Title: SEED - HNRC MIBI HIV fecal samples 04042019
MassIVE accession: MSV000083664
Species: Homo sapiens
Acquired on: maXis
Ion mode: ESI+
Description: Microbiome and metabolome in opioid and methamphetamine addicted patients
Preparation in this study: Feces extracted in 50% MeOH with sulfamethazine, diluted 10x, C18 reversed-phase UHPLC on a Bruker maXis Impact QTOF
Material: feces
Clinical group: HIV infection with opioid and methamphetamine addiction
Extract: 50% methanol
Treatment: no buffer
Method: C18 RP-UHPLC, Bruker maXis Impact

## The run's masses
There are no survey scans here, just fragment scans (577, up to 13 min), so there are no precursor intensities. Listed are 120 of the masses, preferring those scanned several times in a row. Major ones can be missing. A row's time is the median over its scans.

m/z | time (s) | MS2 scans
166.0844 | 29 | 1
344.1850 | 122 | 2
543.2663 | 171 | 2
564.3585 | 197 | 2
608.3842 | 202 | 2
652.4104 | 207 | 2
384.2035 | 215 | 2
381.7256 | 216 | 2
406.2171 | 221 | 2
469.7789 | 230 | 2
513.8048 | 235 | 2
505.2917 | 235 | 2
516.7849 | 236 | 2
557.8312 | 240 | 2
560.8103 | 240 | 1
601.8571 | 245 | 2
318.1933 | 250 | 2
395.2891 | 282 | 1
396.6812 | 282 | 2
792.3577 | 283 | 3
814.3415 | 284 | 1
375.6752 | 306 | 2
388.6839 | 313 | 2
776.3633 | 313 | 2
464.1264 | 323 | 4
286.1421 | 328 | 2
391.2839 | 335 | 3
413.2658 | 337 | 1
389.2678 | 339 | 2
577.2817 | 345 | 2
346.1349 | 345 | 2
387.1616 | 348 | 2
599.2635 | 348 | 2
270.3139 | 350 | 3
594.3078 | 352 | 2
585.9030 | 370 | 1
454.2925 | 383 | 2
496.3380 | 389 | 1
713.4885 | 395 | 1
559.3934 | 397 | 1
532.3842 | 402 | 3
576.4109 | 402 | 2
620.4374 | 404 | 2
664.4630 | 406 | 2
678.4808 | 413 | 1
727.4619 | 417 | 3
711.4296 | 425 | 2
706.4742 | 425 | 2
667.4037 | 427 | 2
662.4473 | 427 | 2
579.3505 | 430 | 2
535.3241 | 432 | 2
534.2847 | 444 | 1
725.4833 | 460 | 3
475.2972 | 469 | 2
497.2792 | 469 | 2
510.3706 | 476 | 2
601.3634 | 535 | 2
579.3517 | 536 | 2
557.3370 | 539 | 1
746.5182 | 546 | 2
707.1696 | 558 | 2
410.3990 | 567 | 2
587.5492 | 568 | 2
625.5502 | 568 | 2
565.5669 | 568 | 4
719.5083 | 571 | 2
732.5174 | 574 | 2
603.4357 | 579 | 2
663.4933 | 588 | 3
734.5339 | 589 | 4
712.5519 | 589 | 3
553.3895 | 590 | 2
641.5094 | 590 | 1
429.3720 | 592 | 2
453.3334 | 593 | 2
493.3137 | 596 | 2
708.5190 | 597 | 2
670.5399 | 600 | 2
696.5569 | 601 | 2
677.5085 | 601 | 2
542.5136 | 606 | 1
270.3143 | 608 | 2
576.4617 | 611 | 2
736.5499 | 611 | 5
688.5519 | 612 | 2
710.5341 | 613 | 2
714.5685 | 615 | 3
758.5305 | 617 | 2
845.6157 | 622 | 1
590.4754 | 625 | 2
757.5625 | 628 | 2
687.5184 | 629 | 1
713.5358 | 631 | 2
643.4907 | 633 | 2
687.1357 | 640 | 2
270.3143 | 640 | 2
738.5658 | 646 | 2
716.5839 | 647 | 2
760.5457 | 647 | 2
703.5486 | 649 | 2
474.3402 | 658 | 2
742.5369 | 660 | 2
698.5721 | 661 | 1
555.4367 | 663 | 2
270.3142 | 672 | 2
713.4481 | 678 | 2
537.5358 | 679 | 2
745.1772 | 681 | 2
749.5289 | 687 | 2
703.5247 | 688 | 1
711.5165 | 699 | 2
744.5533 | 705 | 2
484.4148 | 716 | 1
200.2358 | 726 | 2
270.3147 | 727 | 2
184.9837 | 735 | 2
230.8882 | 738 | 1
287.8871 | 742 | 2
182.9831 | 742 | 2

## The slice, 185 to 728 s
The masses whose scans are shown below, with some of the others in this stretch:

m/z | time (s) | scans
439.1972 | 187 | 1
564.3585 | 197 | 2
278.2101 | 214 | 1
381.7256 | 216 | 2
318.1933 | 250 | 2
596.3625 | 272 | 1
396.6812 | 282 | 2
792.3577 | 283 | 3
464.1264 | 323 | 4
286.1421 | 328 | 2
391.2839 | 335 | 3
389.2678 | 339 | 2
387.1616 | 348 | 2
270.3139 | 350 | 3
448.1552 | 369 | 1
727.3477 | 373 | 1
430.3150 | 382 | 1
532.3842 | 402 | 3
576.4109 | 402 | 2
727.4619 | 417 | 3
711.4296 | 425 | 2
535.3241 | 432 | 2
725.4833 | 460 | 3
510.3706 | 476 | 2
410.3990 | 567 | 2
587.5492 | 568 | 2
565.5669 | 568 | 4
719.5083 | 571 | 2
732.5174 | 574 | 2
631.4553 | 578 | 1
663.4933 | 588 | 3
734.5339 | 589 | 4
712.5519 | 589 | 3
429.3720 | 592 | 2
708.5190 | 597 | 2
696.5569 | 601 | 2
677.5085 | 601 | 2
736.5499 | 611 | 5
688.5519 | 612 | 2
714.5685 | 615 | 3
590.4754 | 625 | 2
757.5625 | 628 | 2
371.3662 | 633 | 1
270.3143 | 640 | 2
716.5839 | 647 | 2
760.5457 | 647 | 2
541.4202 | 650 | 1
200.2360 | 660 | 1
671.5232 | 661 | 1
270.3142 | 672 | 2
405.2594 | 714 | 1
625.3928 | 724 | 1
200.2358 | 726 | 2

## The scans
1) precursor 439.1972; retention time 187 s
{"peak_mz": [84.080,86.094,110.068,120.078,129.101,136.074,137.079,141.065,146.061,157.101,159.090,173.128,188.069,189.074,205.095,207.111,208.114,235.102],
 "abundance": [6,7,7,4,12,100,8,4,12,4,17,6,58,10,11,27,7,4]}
Likely formula C23H26N4O5 ([M+H]+, ion C23H27N4O5+). (p = 0.98).
Fragment ions: 84.080: C5H10N+ | 129.101: C6H13N2O+ | 136.074: C8H10NO+ | 159.090: C10H11N2+ | 188.069: C11H10NO2+ | 205.095: C11H13N2O2+ | 207.111: C11H15N2O2+
Structure candidates for C23H26N4O5 [M+H]+, most likely first: CC(N)C(=O)NC(Cc1ccc(O)cc1)C(=O)NC(Cc1c[nH]c2ccccc12)C(=O)O (0.44) | none of these (0.56)

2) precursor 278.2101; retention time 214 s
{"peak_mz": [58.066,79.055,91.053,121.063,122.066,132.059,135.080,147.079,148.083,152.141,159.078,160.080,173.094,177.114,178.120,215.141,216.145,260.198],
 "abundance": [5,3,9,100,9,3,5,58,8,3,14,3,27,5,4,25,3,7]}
[M+H]+, C17H27NO2, COc1ccc(C(CN(C)C)C2(O)CCCCC2)cc1, Venlafaxine [level 2].
Fragment ions: 121.063: C8H9O+ (loss of C9H19NO) | 135.080: C9H11O+ (loss of C8H17NO) | 147.079: C10H11O+ (loss of C7H17NO) | 152.141: C10H18N+ (loss of C7H10O2) | 178.120: C11H16NO+ from *C(CN(C)C)c1ccc(OC)cc1 | 215.141: C15H19O+ | 260.198: C17H26NO+ (loss of H2O)

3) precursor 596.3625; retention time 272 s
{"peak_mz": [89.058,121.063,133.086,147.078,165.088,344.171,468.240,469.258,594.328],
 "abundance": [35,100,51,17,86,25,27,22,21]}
Ion formula C28H54NO12+; adduct and structure open. (p = 0.99).
Fragment ions: 89.058: C4H9O2+ | 121.063: C8H9O+ | 147.078: C10H11O+ | 165.088: C10H13O2+ | 468.240: C20H38NO11+ (loss of C8H16O) | 469.258: C21H41O11+ (loss of C7H13NO)

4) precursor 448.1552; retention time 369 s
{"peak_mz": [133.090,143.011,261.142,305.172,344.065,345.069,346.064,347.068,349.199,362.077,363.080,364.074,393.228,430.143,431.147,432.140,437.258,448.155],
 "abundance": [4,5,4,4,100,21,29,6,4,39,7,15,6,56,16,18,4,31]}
Losses from the precursor: H2O to 430.143. Tentative formulas, best first: C26H23FNO5+ 0.18.

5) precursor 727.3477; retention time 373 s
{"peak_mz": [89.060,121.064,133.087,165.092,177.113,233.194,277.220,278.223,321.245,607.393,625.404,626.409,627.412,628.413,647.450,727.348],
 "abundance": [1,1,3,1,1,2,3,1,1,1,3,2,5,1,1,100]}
Small ions: 121.064 C8H9O+, 89.060 C4H9O2+. Commonly read as 89.060 (polyethylene glycol unit), though other structures fit.

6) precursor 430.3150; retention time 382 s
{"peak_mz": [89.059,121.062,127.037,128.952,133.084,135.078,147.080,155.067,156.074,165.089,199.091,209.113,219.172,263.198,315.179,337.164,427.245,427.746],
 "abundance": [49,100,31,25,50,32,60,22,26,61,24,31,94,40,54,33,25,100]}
Likely formula C23H40O6 ([M+NH4]+, ion C23H44NO6+). (p = 0.93).
Fragment ions: 121.062: C8H9O+ | 127.037: C6H7O3+ | 135.078: C9H11O+ | 147.080: C10H11O+ | 165.089: C10H13O2+ | 219.172: C15H23O+ | 315.179: C16H27O6+ (loss of C7H17N)

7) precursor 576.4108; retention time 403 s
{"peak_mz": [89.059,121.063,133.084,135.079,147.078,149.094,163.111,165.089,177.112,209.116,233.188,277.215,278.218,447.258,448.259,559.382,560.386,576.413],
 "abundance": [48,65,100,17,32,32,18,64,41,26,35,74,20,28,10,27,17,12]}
Ion formula C30H58NO9+; adduct and structure open. (p = 1.00).
Fragment ions: 89.059: C4H9O2+ | 121.063: C8H9O+ | 133.084: C6H13O3+ | 135.079: C9H11O+ | 147.078: C10H11O+ | 149.094: C10H13O+ | 163.111: C11H15O+ | 165.089: C10H13O2+ | 177.112: C11H15NO+• | 209.116: C12H17O3+ | 233.188: C16H25O+ | 277.215: C18H29O2+ | 559.382: C30H55O9+ (loss of NH3)

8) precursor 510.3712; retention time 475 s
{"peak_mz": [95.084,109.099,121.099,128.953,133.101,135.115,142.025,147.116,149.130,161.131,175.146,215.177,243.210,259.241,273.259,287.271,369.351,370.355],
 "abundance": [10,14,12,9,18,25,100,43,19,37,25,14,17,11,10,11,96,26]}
C29H52NO4P, [M+H]+, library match (level 2). SMILES CC(C)CCCC(C)C1CCC2C3CC=C4CC(OP(=O)(O)OCCN)CCC4(C)C3CCC12C.
Fragment ions: 95.084: C7H11+ | 109.099: C8H13+ | 135.115: C10H15+ | 142.025: C2H9NO4P+ | 147.116: C11H15+ | 149.130: C11H17+ | 161.131: C12H17+ | 175.146: C13H19+ | 215.177: C16H23+ | 259.241: C19H31+ | 287.271: C21H35+

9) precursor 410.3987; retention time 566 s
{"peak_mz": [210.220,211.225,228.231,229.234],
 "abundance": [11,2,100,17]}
Ion formula C26H52NO2+; adduct and structure open. (p = 0.97). Likely class: Fatty Acyls.
Fragment ions: 210.220: C14H28N+ | 228.231: C14H30NO+ (loss of C12H22O)

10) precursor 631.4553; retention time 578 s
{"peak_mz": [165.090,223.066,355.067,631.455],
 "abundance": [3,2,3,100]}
Ion formula probably C38H63O7+.

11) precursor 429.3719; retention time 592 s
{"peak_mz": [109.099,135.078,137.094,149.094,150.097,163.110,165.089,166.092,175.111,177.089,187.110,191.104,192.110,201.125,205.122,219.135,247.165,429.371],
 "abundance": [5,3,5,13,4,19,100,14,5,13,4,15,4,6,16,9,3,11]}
Ion formula C29H49O2+; adduct and structure open. (p = 0.99). Likely class: Prenol lipids.
Fragment ions: 109.099: C8H13+ | 137.094: C9H13O+ | 149.094: C10H13O+ | 163.110: C11H15O+ | 165.089: C10H13O2+ | 177.089: C11H13O2+ | 187.110: C13H15O+ | 191.104: C12H15O2+ | 201.125: C14H17O+ | 219.135: C14H19O2+ | 429.371: C29H49O2+ (precursor)
Structure candidates, most likely first: Cc1c(C)c2c(c(C)c1O)C=CC(C)(CCCC(C)CCCC(C)CCCC(C)C)O2 as [M+H]+ (0.12) | Tocopherylquinone, CC1=C(C)C(=O)C(CCC(C)(O)CCCC(C)CCCC(C)CCCC(C)C)=C(C)C1=O as [M+H-H2O]+ (0.09) | Cc1c(C)c2c(c(C)c1O)CCC(C)(CCCC(C)CCCC(C)CCCC(C)(C)O)O2 as [M+H-H2O]+ (0.04) | 13-hydroxy-alpha-tocopherol, Cc1c(C)c2c(c(C)c1O)CCC(C)(CCCC(C)CCCC(C)CCCC(C)CO)O2 as [M+H-H2O]+ (0.03) | none of these (0.72)

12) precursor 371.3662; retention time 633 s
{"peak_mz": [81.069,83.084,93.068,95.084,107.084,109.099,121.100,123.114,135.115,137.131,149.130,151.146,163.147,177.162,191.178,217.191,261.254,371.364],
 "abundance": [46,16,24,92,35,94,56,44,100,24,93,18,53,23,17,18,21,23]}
Ion formula C27H47+; adduct and structure open. (p = 1.00).
Fragment ions: 81.069: C6H9+ | 83.084: C6H11+ | 93.068: C7H9+ | 95.084: C7H11+ | 107.084: C8H11+ | 109.099: C8H13+ | 121.100: C9H13+ | 135.115: C10H15+ | 137.131: C10H17+ | 149.130: C11H17+ | 151.146: C11H19+ | 163.147: C12H19+ | 177.162: C13H21+ (loss of C14H26) | 191.178: C14H23+ (loss of C13H24) | 217.191: C16H25+ (loss of C11H22) | 261.254: C19H33+ (loss of C8H14) | 371.364: C27H47+ (precursor)

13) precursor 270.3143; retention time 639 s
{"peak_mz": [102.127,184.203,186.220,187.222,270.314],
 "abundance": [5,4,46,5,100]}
Ion formula C18H40N+; adduct and structure open. (p = 1.00).
Fragment ions: 102.127: C6H16N+ (loss of C12H24) | 186.220: C12H28N+ (loss of C6H12) | 270.314: C18H40N+ (precursor)

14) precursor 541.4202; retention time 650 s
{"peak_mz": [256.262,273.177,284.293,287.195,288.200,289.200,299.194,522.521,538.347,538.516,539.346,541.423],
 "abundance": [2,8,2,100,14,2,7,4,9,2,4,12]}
Tentative formulas, best first: C30H57N2O6+ 0.17.

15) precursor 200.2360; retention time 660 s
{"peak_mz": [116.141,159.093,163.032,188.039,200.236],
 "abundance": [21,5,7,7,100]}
Ion formula C13H30N+; adduct and structure open. (p = 0.91).
Fragment ions: 116.141: C7H18N+ (loss of C6H12) | 200.236: C13H30N+ (precursor)

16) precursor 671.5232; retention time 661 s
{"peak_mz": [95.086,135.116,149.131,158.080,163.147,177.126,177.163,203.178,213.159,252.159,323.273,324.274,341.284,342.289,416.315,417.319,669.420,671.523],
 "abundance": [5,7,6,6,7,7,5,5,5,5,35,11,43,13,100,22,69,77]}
Small ions: 163.147 C12H19+, 149.131 C11H17+, 135.116 C10H15+, 95.086 C7H11+.

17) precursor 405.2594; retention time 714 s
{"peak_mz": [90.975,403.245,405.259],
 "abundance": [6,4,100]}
Ion formula probably C22H38NaO5+. A better scan would help confirm this.

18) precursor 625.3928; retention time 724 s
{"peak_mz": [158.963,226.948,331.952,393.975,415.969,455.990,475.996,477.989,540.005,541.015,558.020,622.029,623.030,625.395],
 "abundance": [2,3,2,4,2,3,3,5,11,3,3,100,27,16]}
Ion formula C32H58NaO10+; adduct and structure open. This ion alone may not settle the call. Much of the strong signal is not assigned to this ion.

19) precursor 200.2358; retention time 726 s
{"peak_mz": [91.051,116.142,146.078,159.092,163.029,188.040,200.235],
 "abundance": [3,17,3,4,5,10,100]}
Ion formula C13H30N+; adduct and structure open. A better scan would help confirm this.

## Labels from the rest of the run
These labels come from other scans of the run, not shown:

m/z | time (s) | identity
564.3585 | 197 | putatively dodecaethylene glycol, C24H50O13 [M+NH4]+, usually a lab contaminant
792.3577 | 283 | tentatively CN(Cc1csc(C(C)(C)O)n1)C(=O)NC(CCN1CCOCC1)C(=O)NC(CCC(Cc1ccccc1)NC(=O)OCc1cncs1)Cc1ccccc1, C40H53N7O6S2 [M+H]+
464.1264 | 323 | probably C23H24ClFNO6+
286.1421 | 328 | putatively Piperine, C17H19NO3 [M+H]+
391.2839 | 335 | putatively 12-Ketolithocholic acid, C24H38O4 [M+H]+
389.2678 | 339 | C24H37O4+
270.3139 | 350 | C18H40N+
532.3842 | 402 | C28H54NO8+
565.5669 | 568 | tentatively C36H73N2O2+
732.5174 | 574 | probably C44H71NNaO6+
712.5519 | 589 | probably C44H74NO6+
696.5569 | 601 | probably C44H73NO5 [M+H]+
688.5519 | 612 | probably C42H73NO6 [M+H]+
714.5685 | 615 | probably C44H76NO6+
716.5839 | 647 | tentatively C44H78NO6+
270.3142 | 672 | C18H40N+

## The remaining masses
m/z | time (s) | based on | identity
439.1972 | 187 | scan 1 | probably C23H26N4O5 [M+H]+
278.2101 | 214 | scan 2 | putatively Venlafaxine, C17H27NO2 [M+H]+
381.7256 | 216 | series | likely an ethoxylated polymer, one of a series with steps of C2H4O
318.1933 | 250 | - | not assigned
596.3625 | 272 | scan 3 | C28H54NO12+
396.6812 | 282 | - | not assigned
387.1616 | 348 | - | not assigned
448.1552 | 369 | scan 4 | not assigned
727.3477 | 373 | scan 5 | not assigned
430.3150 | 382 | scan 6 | probably C23H40O6 [M+NH4]+
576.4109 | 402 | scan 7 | C30H58NO9+
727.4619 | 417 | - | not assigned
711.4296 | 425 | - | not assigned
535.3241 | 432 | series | likely an ethoxylated polymer, one of a series with steps of C2H4O
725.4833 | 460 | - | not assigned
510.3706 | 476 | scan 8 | putatively CC(C)CCCC(C)C1CCC2C3CC=C4CC(OP(=O)(O)OCCN)CCC4(C)C3CCC12C, C29H52NO4P [M+H]+
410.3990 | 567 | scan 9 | C26H52NO2+
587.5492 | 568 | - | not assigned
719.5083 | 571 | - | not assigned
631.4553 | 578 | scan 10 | tentatively C38H63O7+
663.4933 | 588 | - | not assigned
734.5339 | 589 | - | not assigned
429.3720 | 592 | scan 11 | C29H49O2+
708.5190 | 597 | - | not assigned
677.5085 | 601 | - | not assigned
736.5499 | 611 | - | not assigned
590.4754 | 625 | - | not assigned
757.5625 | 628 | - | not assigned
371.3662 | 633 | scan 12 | C27H47+
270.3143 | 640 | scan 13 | C18H40N+
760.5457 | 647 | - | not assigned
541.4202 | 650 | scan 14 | not assigned
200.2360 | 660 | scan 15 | C13H30N+
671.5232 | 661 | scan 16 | not assigned
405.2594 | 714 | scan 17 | tentatively C22H38NaO5+
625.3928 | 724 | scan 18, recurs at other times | probably C32H58NaO10+ (the spectrum may be mixed) (perhaps background, or a peak's tail)
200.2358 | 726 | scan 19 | probably C13H30N+